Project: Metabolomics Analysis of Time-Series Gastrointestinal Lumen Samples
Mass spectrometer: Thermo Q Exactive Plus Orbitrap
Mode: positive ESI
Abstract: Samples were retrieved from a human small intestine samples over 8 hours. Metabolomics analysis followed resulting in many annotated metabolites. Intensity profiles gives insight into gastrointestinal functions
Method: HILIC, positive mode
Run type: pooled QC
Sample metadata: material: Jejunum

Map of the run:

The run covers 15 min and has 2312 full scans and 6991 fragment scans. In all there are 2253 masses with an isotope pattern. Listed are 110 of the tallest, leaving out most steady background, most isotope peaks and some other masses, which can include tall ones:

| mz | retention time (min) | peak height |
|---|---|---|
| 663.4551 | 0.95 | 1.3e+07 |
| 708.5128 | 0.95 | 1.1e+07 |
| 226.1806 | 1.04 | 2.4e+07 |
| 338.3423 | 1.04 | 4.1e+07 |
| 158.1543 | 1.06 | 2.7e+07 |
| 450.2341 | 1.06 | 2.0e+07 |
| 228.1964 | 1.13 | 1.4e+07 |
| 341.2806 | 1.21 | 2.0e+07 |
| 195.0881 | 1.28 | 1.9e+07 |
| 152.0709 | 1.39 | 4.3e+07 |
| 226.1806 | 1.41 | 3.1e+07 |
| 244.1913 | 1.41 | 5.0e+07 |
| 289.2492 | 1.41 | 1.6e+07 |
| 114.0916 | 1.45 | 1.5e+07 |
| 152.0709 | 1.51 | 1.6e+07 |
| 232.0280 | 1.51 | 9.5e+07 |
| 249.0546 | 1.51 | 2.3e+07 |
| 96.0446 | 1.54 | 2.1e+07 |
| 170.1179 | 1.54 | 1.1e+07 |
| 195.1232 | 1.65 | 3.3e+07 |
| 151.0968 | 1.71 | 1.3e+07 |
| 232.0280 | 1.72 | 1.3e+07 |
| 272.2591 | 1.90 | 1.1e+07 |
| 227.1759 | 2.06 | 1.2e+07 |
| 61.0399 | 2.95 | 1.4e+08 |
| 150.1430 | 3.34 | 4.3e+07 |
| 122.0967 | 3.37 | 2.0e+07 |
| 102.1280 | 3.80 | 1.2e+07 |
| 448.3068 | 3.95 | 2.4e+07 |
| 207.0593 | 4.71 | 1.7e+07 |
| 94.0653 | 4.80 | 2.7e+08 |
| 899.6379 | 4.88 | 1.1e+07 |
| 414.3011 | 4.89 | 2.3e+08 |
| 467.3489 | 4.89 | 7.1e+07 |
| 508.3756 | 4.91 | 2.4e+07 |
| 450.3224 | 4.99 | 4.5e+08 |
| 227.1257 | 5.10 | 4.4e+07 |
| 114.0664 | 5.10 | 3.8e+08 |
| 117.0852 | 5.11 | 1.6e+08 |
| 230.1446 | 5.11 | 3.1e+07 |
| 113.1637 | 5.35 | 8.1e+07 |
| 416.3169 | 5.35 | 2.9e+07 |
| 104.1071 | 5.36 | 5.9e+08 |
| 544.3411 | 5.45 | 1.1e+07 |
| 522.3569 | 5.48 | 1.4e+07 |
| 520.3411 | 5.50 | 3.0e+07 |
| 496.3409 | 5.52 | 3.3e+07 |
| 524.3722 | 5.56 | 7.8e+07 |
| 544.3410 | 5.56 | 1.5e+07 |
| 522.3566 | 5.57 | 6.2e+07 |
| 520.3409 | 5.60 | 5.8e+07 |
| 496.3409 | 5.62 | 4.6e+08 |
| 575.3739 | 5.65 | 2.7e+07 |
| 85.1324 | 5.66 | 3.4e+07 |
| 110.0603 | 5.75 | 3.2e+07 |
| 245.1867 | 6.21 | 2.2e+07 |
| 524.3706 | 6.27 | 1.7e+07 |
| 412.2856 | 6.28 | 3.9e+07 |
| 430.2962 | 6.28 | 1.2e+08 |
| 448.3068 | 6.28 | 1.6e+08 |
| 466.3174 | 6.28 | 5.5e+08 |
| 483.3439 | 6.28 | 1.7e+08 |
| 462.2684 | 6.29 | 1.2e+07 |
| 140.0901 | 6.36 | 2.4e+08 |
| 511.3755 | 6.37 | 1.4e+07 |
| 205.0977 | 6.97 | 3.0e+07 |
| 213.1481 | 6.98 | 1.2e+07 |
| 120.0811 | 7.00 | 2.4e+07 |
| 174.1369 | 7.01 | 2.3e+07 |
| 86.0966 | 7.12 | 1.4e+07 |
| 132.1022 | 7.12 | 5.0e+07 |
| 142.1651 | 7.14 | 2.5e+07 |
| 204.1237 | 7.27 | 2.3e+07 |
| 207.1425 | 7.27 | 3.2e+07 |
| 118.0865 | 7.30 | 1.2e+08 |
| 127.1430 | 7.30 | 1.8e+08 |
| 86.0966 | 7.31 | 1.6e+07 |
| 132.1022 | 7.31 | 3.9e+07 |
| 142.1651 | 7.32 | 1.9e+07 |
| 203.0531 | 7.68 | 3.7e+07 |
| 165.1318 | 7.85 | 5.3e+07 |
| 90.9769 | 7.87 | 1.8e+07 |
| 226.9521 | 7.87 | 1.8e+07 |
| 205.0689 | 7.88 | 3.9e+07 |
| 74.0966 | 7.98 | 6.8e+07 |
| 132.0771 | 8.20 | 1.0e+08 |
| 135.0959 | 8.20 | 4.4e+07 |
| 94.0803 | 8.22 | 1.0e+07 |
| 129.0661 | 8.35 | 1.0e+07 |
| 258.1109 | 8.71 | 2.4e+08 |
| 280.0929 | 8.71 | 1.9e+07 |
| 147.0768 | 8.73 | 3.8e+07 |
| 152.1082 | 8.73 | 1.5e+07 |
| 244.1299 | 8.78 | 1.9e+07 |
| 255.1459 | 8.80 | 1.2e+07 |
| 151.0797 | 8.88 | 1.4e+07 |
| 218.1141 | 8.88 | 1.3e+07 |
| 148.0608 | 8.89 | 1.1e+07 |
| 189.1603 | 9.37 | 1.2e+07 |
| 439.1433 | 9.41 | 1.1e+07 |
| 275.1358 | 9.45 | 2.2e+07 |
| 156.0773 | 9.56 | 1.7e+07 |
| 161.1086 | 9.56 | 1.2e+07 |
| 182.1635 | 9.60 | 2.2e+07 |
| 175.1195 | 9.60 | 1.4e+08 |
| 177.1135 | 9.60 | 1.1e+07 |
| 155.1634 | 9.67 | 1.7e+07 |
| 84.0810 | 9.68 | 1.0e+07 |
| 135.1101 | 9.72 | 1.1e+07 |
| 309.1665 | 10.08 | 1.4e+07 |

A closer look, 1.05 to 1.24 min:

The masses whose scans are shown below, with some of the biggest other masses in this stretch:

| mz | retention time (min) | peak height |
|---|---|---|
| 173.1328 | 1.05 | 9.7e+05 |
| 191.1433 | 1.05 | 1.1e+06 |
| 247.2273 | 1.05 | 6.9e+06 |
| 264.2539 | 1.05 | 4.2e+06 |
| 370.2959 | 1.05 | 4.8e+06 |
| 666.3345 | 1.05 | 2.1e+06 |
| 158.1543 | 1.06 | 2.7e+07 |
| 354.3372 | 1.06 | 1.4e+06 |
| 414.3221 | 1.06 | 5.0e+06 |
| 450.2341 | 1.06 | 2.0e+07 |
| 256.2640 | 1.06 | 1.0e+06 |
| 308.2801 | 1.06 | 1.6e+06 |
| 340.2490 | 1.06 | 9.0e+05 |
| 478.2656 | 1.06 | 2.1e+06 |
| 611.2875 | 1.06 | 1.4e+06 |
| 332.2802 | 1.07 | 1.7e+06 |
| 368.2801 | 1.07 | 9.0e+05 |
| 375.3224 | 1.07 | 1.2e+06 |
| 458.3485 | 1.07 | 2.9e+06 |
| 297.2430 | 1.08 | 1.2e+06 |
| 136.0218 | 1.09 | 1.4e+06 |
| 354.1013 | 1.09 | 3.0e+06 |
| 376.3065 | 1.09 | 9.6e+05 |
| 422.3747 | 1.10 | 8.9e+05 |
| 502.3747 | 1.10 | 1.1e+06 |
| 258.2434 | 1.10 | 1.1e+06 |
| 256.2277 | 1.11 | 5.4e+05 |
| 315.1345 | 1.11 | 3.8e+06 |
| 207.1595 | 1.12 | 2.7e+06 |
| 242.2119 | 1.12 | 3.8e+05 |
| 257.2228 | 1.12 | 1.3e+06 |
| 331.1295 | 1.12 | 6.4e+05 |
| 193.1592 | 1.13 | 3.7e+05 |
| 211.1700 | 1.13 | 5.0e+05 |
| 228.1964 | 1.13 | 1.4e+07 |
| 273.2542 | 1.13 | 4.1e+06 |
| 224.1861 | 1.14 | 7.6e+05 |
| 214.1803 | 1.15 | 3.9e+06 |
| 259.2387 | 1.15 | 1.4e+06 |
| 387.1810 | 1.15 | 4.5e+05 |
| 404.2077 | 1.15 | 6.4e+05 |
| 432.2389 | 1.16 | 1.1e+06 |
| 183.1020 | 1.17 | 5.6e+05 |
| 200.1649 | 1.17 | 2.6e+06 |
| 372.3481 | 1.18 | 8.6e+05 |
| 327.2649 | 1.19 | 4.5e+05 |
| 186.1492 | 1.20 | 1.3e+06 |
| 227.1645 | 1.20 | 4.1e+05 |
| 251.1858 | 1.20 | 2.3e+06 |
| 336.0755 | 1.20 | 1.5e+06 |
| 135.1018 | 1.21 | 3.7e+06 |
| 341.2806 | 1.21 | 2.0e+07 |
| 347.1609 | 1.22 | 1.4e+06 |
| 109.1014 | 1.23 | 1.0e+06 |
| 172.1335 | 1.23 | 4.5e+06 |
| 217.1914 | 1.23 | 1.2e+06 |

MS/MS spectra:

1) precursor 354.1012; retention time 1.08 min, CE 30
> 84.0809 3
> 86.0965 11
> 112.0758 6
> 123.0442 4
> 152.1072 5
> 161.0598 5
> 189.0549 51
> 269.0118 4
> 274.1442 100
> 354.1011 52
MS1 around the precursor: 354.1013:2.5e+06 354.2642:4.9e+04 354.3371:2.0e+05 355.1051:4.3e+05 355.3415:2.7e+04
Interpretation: Likely formula C16H19NO6S ([M+H]+, ion C16H20NO6S+).
Assigned peaks: 86.0965 C5H12N+ | 112.0758 C6H10NO+ | 123.0442 C7H7O2+ | 152.1072 C9H14NO+ | 161.0598 C10H9O2+ (loss of C6H11NO4S) | 189.0549 C11H9O3+ (loss of C5H11NO3S) | 274.1442 C16H20NO3+ (loss of SO3) | 354.1011 precursor
Possible structures for C16H19NO6S [M+H]+ (probability): O=C(C=CC=Cc1ccc(O)c(OS(=O)(=O)O)c1)N1CCCCC1 (in silico), p=0.08 | O=C(C=CC=Cc1ccc(OS(=O)(=O)O)c(O)c1)N1CCCCC1 (in silico), p=0.07 | not listed, p=0.85

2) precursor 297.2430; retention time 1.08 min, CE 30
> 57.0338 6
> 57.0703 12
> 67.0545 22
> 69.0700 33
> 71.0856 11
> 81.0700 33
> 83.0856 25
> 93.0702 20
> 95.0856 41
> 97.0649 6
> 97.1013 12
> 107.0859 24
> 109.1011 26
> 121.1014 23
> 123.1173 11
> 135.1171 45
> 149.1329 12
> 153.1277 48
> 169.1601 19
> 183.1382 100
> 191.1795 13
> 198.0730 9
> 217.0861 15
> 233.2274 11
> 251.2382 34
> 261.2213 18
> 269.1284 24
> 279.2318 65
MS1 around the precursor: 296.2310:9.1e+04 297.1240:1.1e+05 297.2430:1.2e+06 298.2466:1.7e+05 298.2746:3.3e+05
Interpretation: The ion is C18H33O3+.
Assigned peaks: 57.0338 C3H5O+ | 57.0703 C4H9+ | 67.0545 C5H7+ | 69.0700 C5H9+ | 71.0856 C5H11+ | 81.0700 C6H9+ | 83.0856 C6H11+ | 93.0702 C7H9+ | 95.0856 C7H11+ | 97.0649 C6H9O+ | 97.1013 C7H13+ | 107.0859 C8H11+ (loss of C10H22O3) | 109.1011 C8H13+ (loss of C10H20O3) | 121.1014 C9H13+ (loss of C9H20O3) | 123.1173 C9H15+ (loss of C9H18O3) | 135.1171 C10H15+ (loss of C8H18O3) | 149.1329 C11H17+ (loss of C7H16O3) | 153.1277 C10H17O+ (loss of C8H16O2) | 169.1601 C11H21O+ (loss of C7H12O2) | 183.1382 C11H19O2+ (loss of C7H14O) | 191.1795 C14H23+ (loss of C4H10O3) | 233.2274 C17H29+ (loss of CH2O2 + H2O) | 251.2382 C17H31O+ (loss of CH2O2) | 261.2213 C18H29O+ (loss of 2 H2O) | 279.2318 C18H31O2+ (loss of H2O)

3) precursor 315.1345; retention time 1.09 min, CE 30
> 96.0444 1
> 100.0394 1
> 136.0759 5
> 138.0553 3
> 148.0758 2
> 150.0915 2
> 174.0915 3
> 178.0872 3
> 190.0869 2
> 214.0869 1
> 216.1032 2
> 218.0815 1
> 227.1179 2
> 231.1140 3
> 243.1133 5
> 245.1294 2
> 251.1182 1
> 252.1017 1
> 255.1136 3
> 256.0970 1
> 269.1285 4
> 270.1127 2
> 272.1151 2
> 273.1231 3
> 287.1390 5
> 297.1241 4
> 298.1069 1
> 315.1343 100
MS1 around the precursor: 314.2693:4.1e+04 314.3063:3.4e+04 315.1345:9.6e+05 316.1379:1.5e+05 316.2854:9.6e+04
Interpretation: Likely formula C17H18N2O4 ([M+H]+, ion C17H19N2O4+).
Assigned peaks: 96.0444 C5H6NO+ | 100.0394 C4H6NO2+ | 136.0759 C8H10NO+ (loss of C9H9NO3) | 138.0553 C7H8NO2+ (loss of C10H11NO2) | 148.0758 C9H10NO+ (loss of C8H9NO3) | 150.0915 C9H12NO+ (loss of C8H7NO3) | 174.0915 C11H12NO+ (loss of C6H7NO3) | 178.0872 C10H12NO2+ (loss of C7H7NO2) | 190.0869 C11H12NO2+ (loss of C6H7NO2) | 214.0869 C13H12NO2+ (loss of C4H7NO2) | 216.1032 C13H14NO2+ (loss of C4H5NO2) | 218.0815 C12H12NO3+ (loss of C5H7NO) | 227.1179 C14H15N2O+ (loss of C3H4O3) | 231.1140 C13H15N2O2+ (loss of C4H4O2) | 243.1133 C14H15N2O2+ (loss of C3H4O2) | 245.1294 C14H17N2O2+ (loss of C3H2O2) | 251.1182 C16H15N2O+ (loss of CH2O2 + H2O) | 252.1017 C16H14NO2+ (loss of CH5NO2) | 255.1136 C15H15N2O2+ (loss of C2H4O2) | 256.0970 C15H14NO3+ (loss of C2H5NO) | 269.1285 C16H17N2O2+ (loss of CH2O2) | 270.1127 C16H16NO3+ (loss of CH3NO) | 273.1231 C15H17N2O3+ (loss of C2H2O) | 287.1390 C16H19N2O3+ (loss of CO) | 297.1241 C17H17N2O3+ (loss of H2O) | 315.1343 precursor

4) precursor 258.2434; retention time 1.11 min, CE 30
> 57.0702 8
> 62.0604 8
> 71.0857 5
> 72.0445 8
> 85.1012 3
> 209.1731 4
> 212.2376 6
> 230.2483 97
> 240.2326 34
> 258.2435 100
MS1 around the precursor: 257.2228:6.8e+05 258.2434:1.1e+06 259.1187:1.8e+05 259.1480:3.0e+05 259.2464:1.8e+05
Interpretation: Likely formula C15H31NO2 ([M+H]+, ion C15H32NO2+). Likely class: Carboxylic acids and derivatives.
Assigned peaks: 57.0702 C4H9+ | 62.0604 C2H8NO+ (loss of C13H24O) | 71.0857 C5H11+ (loss of C10H21NO2) | 72.0445 C3H6NO+ (loss of C12H26O) | 212.2376 C14H30N+ (loss of CH2O2) | 230.2483 C14H32NO+ (loss of CO) | 240.2326 C15H30NO+ (loss of H2O) | 258.2435 precursor
Possible structures for C15H31NO2 [M+H]+ (probability): CCCCCCCCCCCCN(C=O)CCO (in silico), p=0.20 | not listed, p=0.80

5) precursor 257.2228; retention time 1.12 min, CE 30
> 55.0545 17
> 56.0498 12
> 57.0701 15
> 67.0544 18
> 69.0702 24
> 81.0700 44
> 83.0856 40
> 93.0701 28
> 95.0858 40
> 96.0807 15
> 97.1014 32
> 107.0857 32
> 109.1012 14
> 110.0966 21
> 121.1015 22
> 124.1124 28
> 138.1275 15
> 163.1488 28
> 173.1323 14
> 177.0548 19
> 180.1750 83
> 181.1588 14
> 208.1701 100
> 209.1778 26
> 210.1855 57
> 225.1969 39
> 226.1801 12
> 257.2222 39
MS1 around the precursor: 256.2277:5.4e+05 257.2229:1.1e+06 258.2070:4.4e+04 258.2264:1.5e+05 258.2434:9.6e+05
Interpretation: Precursor ion composition C14H29N2O2+; no structure assigned.
Assigned peaks: 55.0545 C4H7+ | 56.0498 C3H6N+ | 57.0701 C4H9+ | 67.0544 C5H7+ (loss of C9H22N2O2) | 69.0702 C5H9+ (loss of C9H20N2O2) | 81.0700 C6H9+ (loss of C8H20N2O2) | 83.0856 C6H11+ (loss of C8H18N2O2) | 93.0701 C7H9+ | 95.0858 C7H11+ (loss of C7H18N2O2) | 96.0807 C6H10N+ (loss of C8H19NO2) | 97.1014 C7H13+ (loss of C7H16N2O2) | 107.0857 C8H11+ | 109.1012 C8H13+ (loss of C6H16N2O2) | 110.0966 C7H12N+ (loss of C7H17NO2) | 121.1015 C9H13+ | 124.1124 C8H14N+ (loss of C6H15NO2) | 138.1275 C9H16N+ (loss of C5H13NO2) | 163.1488 C12H19+ | 180.1750 C12H22N+ (loss of C2H7NO2) | 181.1588 C12H21O+ (loss of C2H8N2O) | 208.1701 C13H22NO+ | 210.1855 C13H24NO+ (loss of CH5NO) | 225.1969 C13H25N2O+ (loss of CH4O) | 226.1801 C13H24NO2+ (loss of CH5N) | 257.2222 precursor

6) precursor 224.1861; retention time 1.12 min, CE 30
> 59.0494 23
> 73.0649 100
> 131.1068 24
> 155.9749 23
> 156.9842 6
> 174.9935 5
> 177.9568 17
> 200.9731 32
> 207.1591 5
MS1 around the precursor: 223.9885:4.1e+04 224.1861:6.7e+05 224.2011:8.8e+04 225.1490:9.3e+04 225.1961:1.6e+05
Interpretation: Likely formula C10H22O4 ([M+NH4]+, ion C10H26NO4+). Likely class: Organooxygen compounds.
Assigned peaks: 59.0494 C3H7O+ | 73.0649 C4H9O+ | 131.1068 C7H15O2+ | 207.1591 C10H23O4+ (loss of NH3)
Possible structures for C10H22O4 [M+NH4]+ (probability): COCC(C)OCC(C)OCC(C)O, p=0.25 | not listed, p=0.75

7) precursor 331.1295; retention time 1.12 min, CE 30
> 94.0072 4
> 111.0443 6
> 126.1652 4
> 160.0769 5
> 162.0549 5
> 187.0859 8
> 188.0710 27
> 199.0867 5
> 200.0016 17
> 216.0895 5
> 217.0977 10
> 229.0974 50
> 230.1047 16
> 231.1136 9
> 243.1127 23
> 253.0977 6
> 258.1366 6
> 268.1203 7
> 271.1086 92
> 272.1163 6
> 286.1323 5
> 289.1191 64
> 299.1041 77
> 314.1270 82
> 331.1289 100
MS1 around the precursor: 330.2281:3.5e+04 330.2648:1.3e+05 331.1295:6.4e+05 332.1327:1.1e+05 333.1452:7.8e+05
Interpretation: Best ion formula, uncertain: C17H19N2O5+.
Assigned peaks: 111.0443 C6H7O2+ | 160.0769 C10H10NO+ (loss of C7H9NO4) | 162.0549 C9H8NO2+ (loss of C8H11NO3) | 188.0710 C11H10NO2+ (loss of C6H9NO3) | 199.0867 C12H11N2O+ (loss of C5H8O4) | 217.0977 C12H13N2O2+ (loss of C5H6O3) | 229.0974 C13H13N2O2+ (loss of C4H6O3) | 230.1047 C13H14N2O2+• | 231.1136 C13H15N2O2+ (loss of C4H4O3) | 243.1127 C14H15N2O2+ (loss of C3H4O3) | 253.0977 C15H13N2O2+ (loss of C2H6O3) | 271.1086 C15H15N2O3+ (loss of C2H4O2) | 289.1191 C15H17N2O4+ (loss of C2H2O) | 299.1041 C16H15N2O4+ (loss of CH4O) | 314.1270 C17H18N2O4+• | 331.1289 precursor

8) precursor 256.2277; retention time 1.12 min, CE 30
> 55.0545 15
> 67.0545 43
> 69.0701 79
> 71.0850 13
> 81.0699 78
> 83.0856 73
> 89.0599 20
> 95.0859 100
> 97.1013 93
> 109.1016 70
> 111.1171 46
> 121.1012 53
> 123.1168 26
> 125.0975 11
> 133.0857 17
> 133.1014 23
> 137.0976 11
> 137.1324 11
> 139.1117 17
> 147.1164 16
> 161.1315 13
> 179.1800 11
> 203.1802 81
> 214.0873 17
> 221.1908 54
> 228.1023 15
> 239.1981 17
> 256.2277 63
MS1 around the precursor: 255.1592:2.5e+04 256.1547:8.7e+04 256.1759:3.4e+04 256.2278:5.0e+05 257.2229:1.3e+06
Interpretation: The ion is C15H30NO2+.
Assigned peaks: 55.0545 C4H7+ | 67.0545 C5H7+ (loss of C10H23NO2) | 69.0701 C5H9+ (loss of C10H21NO2) | 71.0850 C5H11+ (loss of C10H19NO2) | 81.0699 C6H9+ (loss of C9H21NO2) | 83.0856 C6H11+ (loss of C9H19NO2) | 95.0859 C7H11+ (loss of C8H19NO2) | 97.1013 C7H13+ (loss of C8H17NO2) | 109.1016 C8H13+ (loss of C7H17NO2) | 111.1171 C8H15+ (loss of C7H15NO2) | 121.1012 C9H13+ | 123.1168 C9H15+ (loss of C6H15NO2) | 133.1014 C10H13+ | 137.1324 C10H17+ (loss of C5H13NO2) | 139.1117 C9H15O+ (loss of C6H15NO) | 179.1800 C13H23+ (loss of C2H7NO2) | 203.1802 C15H23+ (loss of 2 H2O + NH3) | 221.1908 C15H25O+ (loss of H2O + NH3) | 256.2277 precursor

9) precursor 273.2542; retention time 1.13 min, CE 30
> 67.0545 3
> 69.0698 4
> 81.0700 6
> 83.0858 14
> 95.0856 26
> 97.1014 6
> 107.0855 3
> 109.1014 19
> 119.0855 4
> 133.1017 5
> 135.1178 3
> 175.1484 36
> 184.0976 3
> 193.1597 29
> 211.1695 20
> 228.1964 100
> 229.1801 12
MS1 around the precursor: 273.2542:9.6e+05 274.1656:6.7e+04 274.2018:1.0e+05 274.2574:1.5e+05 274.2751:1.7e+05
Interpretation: The ion is C15H33N2O2+. This ion alone may not settle the call.
Assigned peaks: 81.0700 C6H9+ | 83.0858 C6H11+ (loss of C9H22N2O2) | 95.0856 C7H11+ | 97.1014 C7H13+ (loss of C8H20N2O2) | 109.1014 C8H13+ | 119.0855 C9H11+ | 133.1017 C10H13+ | 228.1964 C13H26NO2+ (loss of C2H7N)

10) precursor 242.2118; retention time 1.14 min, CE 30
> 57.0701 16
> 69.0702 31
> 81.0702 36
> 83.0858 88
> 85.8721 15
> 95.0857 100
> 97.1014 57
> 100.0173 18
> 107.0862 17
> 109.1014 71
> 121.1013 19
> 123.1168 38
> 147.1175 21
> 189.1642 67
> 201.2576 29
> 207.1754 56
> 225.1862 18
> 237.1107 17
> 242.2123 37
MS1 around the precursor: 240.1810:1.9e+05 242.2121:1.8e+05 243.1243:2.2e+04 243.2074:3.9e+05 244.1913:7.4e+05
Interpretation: The ion is C14H28NO2+.
Assigned peaks: 57.0701 C4H9+ (loss of C10H19NO2) | 69.0702 C5H9+ (loss of C9H19NO2) | 81.0702 C6H9+ (loss of C8H19NO2) | 83.0858 C6H11+ (loss of C8H17NO2) | 95.0857 C7H11+ (loss of C7H17NO2) | 97.1014 C7H13+ (loss of C7H15NO2) | 107.0862 C8H11+ | 109.1014 C8H13+ (loss of C6H15NO2) | 121.1013 C9H13+ | 123.1168 C9H15+ (loss of C5H13NO2) | 147.1175 C11H15+ | 189.1642 C14H21+ (loss of 2 H2O + NH3) | 207.1754 C14H23O+ (loss of H2O + NH3) | 225.1862 C14H25O2+ (loss of NH3) | 242.2123 precursor

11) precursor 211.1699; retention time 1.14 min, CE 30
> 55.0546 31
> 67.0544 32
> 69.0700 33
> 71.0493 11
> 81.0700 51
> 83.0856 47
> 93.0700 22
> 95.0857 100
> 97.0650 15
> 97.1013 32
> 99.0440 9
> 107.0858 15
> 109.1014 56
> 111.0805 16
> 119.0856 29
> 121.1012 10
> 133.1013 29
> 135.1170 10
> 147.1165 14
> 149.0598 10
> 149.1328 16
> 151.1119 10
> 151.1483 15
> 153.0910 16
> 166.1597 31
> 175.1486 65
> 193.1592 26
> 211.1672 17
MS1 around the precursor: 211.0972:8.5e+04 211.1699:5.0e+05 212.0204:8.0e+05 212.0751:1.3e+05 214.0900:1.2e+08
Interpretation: The ion is C13H23O2+.
Assigned peaks: 55.0546 C4H7+ (loss of C9H16O2) | 67.0544 C5H7+ (loss of C8H16O2) | 69.0700 C5H9+ (loss of C8H14O2) | 71.0493 C4H7O+ (loss of C9H16O) | 81.0700 C6H9+ (loss of C7H14O2) | 83.0856 C6H11+ (loss of C7H12O2) | 93.0700 C7H9+ (loss of C6H14O2) | 95.0857 C7H11+ (loss of C6H12O2) | 97.0650 C6H9O+ (loss of C7H14O) | 97.1013 C7H13+ (loss of C6H10O2) | 99.0440 C5H7O2+ (loss of C8H16) | 107.0858 C8H11+ (loss of C5H12O2) | 109.1014 C8H13+ (loss of C5H10O2) | 111.0805 C7H11O+ (loss of C6H12O) | 121.1012 C9H13+ (loss of C4H10O2) | 133.1013 C10H13+ | 135.1170 C10H15+ (loss of C3H8O2) | 147.1165 C11H15+ | 149.1328 C11H17+ (loss of C2H6O2) | 151.1119 C10H15O+ (loss of C3H8O) | 151.1483 C11H19+ (loss of C2H4O2) | 153.0910 C9H13O2+ (loss of C4H10) | 175.1486 C13H19+ (loss of 2 H2O) | 193.1592 C13H21O+ (loss of H2O)

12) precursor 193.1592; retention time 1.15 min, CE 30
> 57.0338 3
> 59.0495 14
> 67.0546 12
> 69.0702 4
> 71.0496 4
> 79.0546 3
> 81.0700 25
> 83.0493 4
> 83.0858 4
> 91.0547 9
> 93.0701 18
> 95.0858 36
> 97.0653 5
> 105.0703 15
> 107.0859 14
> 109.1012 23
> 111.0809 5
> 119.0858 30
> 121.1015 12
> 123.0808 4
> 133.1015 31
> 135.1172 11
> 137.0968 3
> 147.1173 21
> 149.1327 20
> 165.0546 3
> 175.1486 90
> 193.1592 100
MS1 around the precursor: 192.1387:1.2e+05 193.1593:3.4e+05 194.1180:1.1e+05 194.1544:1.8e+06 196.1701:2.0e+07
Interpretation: Comes out with scan 11, and together they fit one molecule, C13H22O2, as [M+H]+ there and [M+H-H2O]+ here. That would make the ion C13H21O+.
Assigned peaks: 59.0495 C3H7O+ (loss of C10H14) | 67.0546 C5H7+ (loss of C8H14O) | 69.0702 C5H9+ (loss of C8H12O) | 71.0496 C4H7O+ (loss of C9H14) | 81.0700 C6H9+ (loss of C7H12O) | 83.0493 C5H7O+ (loss of C8H14) | 83.0858 C6H11+ (loss of C7H10O) | 91.0547 C7H7+ (loss of C6H14O) | 93.0701 C7H9+ (loss of C6H12O) | 95.0858 C7H11+ (loss of C6H10O) | 97.0653 C6H9O+ (loss of C7H12) | 105.0703 C8H9+ (loss of C5H12O) | 107.0859 C8H11+ (loss of C5H10O) | 109.1012 C8H13+ (loss of C5H8O) | 111.0809 C7H11O+ (loss of C6H10) | 119.0858 C9H11+ (loss of C4H10O) | 121.1015 C9H13+ (loss of C4H8O) | 123.0808 C8H11O+ (loss of C5H10) | 133.1015 C10H13+ (loss of C3H8O) | 135.1172 C10H15+ (loss of C3H6O) | 147.1173 C11H15+ (loss of C2H6O) | 149.1327 C11H17+ (loss of C2H4O) | 175.1486 C13H19+ (loss of H2O) | 193.1592 precursor

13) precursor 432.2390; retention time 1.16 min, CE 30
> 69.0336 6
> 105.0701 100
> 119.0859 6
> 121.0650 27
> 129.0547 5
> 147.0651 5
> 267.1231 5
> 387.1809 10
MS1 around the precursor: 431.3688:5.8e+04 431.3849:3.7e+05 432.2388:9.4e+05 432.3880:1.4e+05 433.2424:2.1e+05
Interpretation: Best ion formula, uncertain: C24H34NO6+.
Assigned peaks: 69.0336 C4H5O+ | 105.0701 C8H9+ | 119.0859 C9H11+ | 121.0650 C8H9O+ | 129.0547 C6H9O3+ | 147.0651 C6H11O4+ | 267.1231 C14H19O5+ (loss of C10H15NO) | 387.1809 C22H27O6+ (loss of C2H7N)

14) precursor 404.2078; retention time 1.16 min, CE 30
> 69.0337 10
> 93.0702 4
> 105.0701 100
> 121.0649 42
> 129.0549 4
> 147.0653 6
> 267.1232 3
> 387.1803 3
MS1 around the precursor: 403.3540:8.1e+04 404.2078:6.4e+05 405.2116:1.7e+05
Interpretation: Likely formula C22H26O6 ([M+NH4]+, ion C22H30NO6+).
Assigned peaks: 69.0337 C4H5O+ | 105.0701 C8H9+ | 121.0649 C8H9O+ | 147.0653 C6H11O4+
Possible structures for C22H26O6 [M+NH4]+ (probability): Cc1ccc(C2OC3COC(c4ccc(C)cc4)OC3C(C(O)CO)O2)cc1, p=0.47 | Cc1ccc(C2OCC(C(O)C(O)C3COC(c4ccc(C)cc4)O3)O2)cc1, p=0.09 | Cc1ccccc1C1OC2COC(c3ccccc3C)OC2C(C(O)CO)O1, p=0.04 | Cc1ccc(C2OCC(C3OC(c4ccc(C)cc4)OC3C(O)CO)O2)cc1, p=0.03 | not listed, p=0.37

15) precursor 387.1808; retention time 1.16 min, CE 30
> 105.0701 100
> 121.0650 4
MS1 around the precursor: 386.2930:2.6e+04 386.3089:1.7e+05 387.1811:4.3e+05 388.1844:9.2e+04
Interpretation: Appears at about the same time as scan 14, and the two masses fit one molecule, C22H26O6, as [M+NH4]+ there and [M+H]+ here. [M+H]+ of C22H26O6; best candidate, uncertain: Cc1ccc(C2OC3COC(c4ccc(C)cc4)OC3C(C(O)CO)O2)cc1.
Assigned peaks: 105.0701 C8H9+
Possible structures for C22H26O6 [M+H]+ (probability): Cc1ccc(C2OC3COC(c4ccc(C)cc4)OC3C(C(O)CO)O2)cc1, p=0.66 | Cc1ccccc1C1OC2COC(c3ccccc3C)OC2C(C(O)CO)O1, p=0.03 | not listed, p=0.31

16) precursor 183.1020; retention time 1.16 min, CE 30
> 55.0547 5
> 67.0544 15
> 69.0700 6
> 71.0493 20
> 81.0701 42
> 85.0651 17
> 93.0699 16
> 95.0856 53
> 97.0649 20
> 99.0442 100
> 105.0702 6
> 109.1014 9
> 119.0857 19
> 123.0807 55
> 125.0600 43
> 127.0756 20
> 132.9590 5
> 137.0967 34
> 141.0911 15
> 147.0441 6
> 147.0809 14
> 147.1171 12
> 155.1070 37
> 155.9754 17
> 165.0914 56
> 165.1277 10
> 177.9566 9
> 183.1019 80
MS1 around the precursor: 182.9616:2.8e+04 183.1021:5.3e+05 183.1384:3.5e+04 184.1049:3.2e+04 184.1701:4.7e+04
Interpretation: The ion is C10H15O3+.
Assigned peaks: 55.0547 C4H7+ (loss of C6H8O3) | 67.0544 C5H7+ (loss of C5H8O3) | 69.0700 C5H9+ (loss of C5H6O3) | 71.0493 C4H7O+ (loss of C6H8O2) | 81.0701 C6H9+ (loss of C4H6O3) | 85.0651 C5H9O+ (loss of C5H6O2) | 93.0699 C7H9+ (loss of C3H6O3) | 95.0856 C7H11+ (loss of C3H4O3) | 97.0649 C6H9O+ (loss of C4H6O2) | 99.0442 C5H7O2+ (loss of C5H8O) | 105.0702 C8H9+ (loss of C2H6O3) | 109.1014 C8H13+ (loss of C2H2O3) | 119.0857 C9H11+ (loss of CH2O2 + H2O) | 123.0807 C8H11O+ (loss of C2H4O2) | 125.0600 C7H9O2+ (loss of C3H6O) | 127.0756 C7H11O2+ (loss of C3H4O) | 137.0967 C9H13O+ (loss of CH2O2) | 141.0911 C8H13O2+ (loss of C2H2O) | 147.0809 C10H11O+ (loss of 2 H2O) | 155.1070 C9H15O2+ (loss of CO) | 165.0914 C10H13O2+ (loss of H2O) | 183.1019 precursor

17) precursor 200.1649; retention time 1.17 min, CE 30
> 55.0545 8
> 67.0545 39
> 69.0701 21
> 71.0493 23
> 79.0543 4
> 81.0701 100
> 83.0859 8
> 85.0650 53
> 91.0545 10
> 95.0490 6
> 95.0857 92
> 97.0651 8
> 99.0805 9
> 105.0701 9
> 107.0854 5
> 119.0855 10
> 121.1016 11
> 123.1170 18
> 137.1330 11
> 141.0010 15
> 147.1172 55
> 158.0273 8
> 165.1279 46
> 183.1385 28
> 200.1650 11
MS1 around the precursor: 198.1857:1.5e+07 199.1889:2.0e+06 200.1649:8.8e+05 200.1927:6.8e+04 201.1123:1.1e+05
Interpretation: The ion is C11H22NO2+.
Assigned peaks: 55.0545 C4H7+ (loss of C7H15NO2) | 67.0545 C5H7+ (loss of C6H15NO2) | 69.0701 C5H9+ (loss of C6H13NO2) | 71.0493 C4H7O+ (loss of C7H15NO) | 81.0701 C6H9+ (loss of C5H13NO2) | 83.0859 C6H11+ (loss of C5H11NO2) | 85.0650 C5H9O+ (loss of C6H13NO) | 91.0545 C7H7+ | 95.0490 C6H7O+ | 95.0857 C7H11+ (loss of C4H11NO2) | 97.0651 C6H9O+ (loss of C5H13NO) | 99.0805 C6H11O+ (loss of C5H11NO) | 105.0701 C8H9+ | 107.0854 C8H11+ | 119.0855 C9H11+ | 121.1016 C9H13+ | 123.1170 C9H15+ (loss of C2H7NO2) | 137.1330 C10H17+ (loss of CH5NO2) | 147.1172 C11H15+ (loss of 2 H2O + NH3) | 165.1279 C11H17O+ (loss of H2O + NH3) | 183.1385 C11H19O2+ (loss of NH3) | 200.1650 precursor

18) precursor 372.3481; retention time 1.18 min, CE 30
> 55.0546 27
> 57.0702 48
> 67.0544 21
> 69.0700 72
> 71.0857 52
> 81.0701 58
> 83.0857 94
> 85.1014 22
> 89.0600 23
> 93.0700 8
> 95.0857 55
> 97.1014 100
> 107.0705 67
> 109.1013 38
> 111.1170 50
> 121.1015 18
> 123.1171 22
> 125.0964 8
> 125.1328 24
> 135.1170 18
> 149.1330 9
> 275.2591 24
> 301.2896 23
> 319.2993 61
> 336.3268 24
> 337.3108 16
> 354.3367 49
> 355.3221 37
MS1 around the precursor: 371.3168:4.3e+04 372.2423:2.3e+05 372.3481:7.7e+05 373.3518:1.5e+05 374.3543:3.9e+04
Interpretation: The ion is C22H46NO3+.
Assigned peaks: 55.0546 C4H7+ | 57.0702 C4H9+ | 67.0544 C5H7+ | 69.0700 C5H9+ | 71.0857 C5H11+ | 81.0701 C6H9+ | 83.0857 C6H11+ | 85.1014 C6H13+ | 93.0700 C7H9+ | 95.0857 C7H11+ | 97.1014 C7H13+ | 107.0705 C4H11O3+ | 109.1013 C8H13+ | 111.1170 C8H15+ | 121.1015 C9H13+ | 123.1171 C9H15+ | 125.0964 C8H13O+ | 125.1328 C9H17+ | 135.1170 C10H15+ | 149.1330 C11H17+ | 275.2591 C16H35O3+ (loss of C6H11N) | 301.2896 C22H37+ | 336.3268 C22H42NO+ (loss of 2 H2O) | 337.3108 C22H41O2+ (loss of H2O + NH3) | 354.3367 C22H44NO2+ (loss of H2O) | 355.3221 C22H43O3+ (loss of NH3)

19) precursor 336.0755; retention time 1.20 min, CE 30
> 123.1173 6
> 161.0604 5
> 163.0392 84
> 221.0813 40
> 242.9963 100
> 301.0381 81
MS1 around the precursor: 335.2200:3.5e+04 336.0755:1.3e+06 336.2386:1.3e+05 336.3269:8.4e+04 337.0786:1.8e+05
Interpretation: Likely formula C12H14O8S ([M+NH4]+, ion C12H18NO8S+).
Assigned peaks: 123.1173 C9H15+ | 161.0604 C10H9O2+ | 163.0392 C9H7O3+ | 242.9963 C9H7O6S+ | 301.0381 C12H13O7S+ (loss of H2O + NH3)

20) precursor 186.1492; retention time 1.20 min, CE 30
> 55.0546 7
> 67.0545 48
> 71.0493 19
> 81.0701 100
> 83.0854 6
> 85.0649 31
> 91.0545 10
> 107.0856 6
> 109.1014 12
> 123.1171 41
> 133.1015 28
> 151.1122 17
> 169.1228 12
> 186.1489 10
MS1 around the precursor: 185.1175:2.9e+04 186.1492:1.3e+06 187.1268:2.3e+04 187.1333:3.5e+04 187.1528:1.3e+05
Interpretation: The ion is C10H20NO2+.
Assigned peaks: 55.0546 C4H7+ (loss of C6H13NO2) | 67.0545 C5H7+ (loss of C5H13NO2) | 71.0493 C4H7O+ (loss of C6H13NO) | 81.0701 C6H9+ (loss of C4H11NO2) | 83.0854 C6H11+ (loss of C4H9NO2) | 85.0649 C5H9O+ (loss of C5H11NO) | 91.0545 C7H7+ | 107.0856 C8H11+ | 109.1014 C8H13+ (loss of C2H7NO2) | 123.1171 C9H15+ (loss of CH5NO2) | 133.1015 C10H13+ (loss of 2 H2O + NH3) | 151.1122 C10H15O+ (loss of H2O + NH3) | 169.1228 C10H17O2+ (loss of NH3) | 186.1489 precursor

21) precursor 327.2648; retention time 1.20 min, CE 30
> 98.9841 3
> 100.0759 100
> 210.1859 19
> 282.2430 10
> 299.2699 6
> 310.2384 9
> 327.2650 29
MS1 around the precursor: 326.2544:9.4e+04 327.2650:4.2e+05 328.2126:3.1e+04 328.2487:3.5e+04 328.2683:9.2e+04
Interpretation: The ion is C18H35N2O3+.
Assigned peaks: 100.0759 C5H10NO+ | 210.1859 C13H24NO+ (loss of C5H11NO2) | 282.2430 C17H32NO2+ (loss of CH3NO) | 299.2699 C17H35N2O2+ (loss of CO) | 310.2384 C18H32NO3+ (loss of NH3) | 327.2650 precursor

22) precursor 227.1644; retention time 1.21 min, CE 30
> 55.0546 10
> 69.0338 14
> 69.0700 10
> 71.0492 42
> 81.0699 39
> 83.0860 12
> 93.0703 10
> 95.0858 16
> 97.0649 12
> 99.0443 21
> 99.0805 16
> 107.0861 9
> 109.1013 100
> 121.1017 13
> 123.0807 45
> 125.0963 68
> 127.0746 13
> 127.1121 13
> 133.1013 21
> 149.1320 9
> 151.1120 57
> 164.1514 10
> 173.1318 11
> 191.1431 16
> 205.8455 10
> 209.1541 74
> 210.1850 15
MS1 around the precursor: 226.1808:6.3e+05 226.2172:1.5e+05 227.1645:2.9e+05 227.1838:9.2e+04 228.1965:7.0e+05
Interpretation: The ion is C13H23O3+.
Assigned peaks: 55.0546 C4H7+ (loss of C9H16O3) | 69.0338 C4H5O+ (loss of C9H18O2) | 69.0700 C5H9+ (loss of C8H14O3) | 71.0492 C4H7O+ (loss of C9H16O2) | 81.0699 C6H9+ (loss of C7H14O3) | 83.0860 C6H11+ (loss of C7H12O3) | 93.0703 C7H9+ (loss of C6H14O3) | 95.0858 C7H11+ (loss of C6H12O3) | 97.0649 C6H9O+ (loss of C7H14O2) | 99.0443 C5H7O2+ (loss of C8H16O) | 99.0805 C6H11O+ (loss of C7H12O2) | 107.0861 C8H11+ (loss of C5H12O3) | 109.1013 C8H13+ (loss of C5H10O3) | 121.1017 C9H13+ (loss of C4H10O3) | 123.0807 C8H11O+ (loss of C5H12O2) | 125.0963 C8H13O+ (loss of C5H10O2) | 127.1121 C8H15O+ (loss of C5H8O2) | 133.1013 C10H13+ | 149.1320 C11H17+ (loss of C2H6O3) | 151.1120 C10H15O+ (loss of C3H8O2) | 191.1431 C13H19O+ (loss of 2 H2O) | 209.1541 C13H21O2+ (loss of H2O)

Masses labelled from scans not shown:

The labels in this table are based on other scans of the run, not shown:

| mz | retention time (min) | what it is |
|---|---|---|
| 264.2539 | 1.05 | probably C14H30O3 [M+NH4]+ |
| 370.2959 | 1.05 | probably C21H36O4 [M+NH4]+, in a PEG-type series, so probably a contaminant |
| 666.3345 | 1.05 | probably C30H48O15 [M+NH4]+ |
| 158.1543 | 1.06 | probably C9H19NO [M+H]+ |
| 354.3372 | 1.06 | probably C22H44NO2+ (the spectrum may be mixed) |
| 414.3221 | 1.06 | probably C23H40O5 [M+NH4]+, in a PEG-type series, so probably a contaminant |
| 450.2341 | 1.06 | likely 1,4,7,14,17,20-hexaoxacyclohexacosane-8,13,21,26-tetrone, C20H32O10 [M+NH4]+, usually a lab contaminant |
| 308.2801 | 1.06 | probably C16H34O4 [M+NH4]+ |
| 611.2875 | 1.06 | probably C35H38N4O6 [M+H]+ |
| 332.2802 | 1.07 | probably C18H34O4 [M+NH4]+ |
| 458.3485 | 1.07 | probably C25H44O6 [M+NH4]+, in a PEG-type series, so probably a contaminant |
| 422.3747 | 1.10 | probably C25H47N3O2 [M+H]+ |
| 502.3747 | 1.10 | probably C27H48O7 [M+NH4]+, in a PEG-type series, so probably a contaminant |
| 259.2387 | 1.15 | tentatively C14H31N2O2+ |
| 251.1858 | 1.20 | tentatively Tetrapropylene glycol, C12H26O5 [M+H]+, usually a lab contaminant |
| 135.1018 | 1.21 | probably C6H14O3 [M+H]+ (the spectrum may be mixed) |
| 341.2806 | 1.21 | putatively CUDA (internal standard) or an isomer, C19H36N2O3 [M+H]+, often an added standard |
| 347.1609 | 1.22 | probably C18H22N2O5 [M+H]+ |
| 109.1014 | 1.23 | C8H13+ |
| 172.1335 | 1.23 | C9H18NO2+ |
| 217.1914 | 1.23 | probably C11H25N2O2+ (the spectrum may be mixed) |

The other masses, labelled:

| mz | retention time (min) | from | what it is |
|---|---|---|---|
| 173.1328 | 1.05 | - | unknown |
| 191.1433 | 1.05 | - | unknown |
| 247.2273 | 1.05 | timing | probably [M+H]+ of the molecule that gives 264.2539 (C14H30O3) |
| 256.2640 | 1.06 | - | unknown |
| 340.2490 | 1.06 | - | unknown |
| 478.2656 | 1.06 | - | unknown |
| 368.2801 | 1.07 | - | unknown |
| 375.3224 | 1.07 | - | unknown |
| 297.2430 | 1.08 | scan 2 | C18H33O3+ |
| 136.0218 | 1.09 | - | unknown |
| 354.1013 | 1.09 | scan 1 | probably C16H19NO6S [M+H]+ |
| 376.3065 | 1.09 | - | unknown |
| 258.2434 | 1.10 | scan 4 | probably C15H31NO2 [M+H]+ |
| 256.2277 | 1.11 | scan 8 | C15H30NO2+ |
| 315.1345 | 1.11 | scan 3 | probably C17H18N2O4 [M+H]+ |
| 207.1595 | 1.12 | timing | probably [M+H]+ of the molecule that gives 224.1861 (C10H22O4) |
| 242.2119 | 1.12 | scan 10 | C14H28NO2+ |
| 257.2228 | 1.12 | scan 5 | C14H29N2O2+ |
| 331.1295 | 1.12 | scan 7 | tentatively C17H19N2O5+ |
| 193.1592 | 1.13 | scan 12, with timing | probably [M+H-H2O]+ of the molecule that gives 211.1700 (C13H22O2) |
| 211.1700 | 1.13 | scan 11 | C13H23O2+, which with 228.1964 and 193.1592 fits [M+H]+ of C13H22O2 |
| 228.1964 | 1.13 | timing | probably [M+NH4]+ of the molecule that gives 211.1700 (C13H22O2) |
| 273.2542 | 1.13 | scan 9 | probably C15H33N2O2+ |
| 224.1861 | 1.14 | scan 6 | probably C10H22O4 [M+NH4]+ |
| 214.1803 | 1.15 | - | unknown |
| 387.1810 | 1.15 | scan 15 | tentatively Cc1ccc(C2OC3COC(c4ccc(C)cc4)OC3C(C(O)CO)O2)cc1, C22H26O6 [M+H]+ |
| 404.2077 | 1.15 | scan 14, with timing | probably [M+NH4]+ of the molecule that gives 387.1810 (C22H26O6) |
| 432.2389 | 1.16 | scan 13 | tentatively C24H34NO6+ |
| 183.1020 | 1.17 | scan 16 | C10H15O3+ |
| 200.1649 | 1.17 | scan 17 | C11H22NO2+ |
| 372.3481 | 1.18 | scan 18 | C22H46NO3+ |
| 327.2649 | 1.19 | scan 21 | C18H35N2O3+ |
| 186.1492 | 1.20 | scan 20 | C10H20NO2+ |
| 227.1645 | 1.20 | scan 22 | C13H23O3+ |
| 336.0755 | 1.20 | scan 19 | probably C12H14O8S [M+NH4]+ |

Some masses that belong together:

- At 1.05 min, 2 masses probably come from one molecule, C14H30O3: 264.2539 [M+NH4]+ and 247.2273 [M+H]+.
- At 1.13 min, 3 masses probably come from one molecule, C13H22O2: 211.1700 [M+H]+, 228.1964 [M+NH4]+ and 193.1592 [M+H-H2O]+.
- At 1.14 min, 2 masses probably come from one molecule, C10H22O4: 224.1861 [M+NH4]+ and 207.1595 [M+H]+.
- At 1.15 min, 2 masses probably come from one molecule, tentatively Cc1ccc(C2OC3COC(c4ccc(C)cc4)OC3C(C(O)CO)O2)cc1 (C22H26O6): 387.1810 [M+H]+ and 404.2077 [M+NH4]+.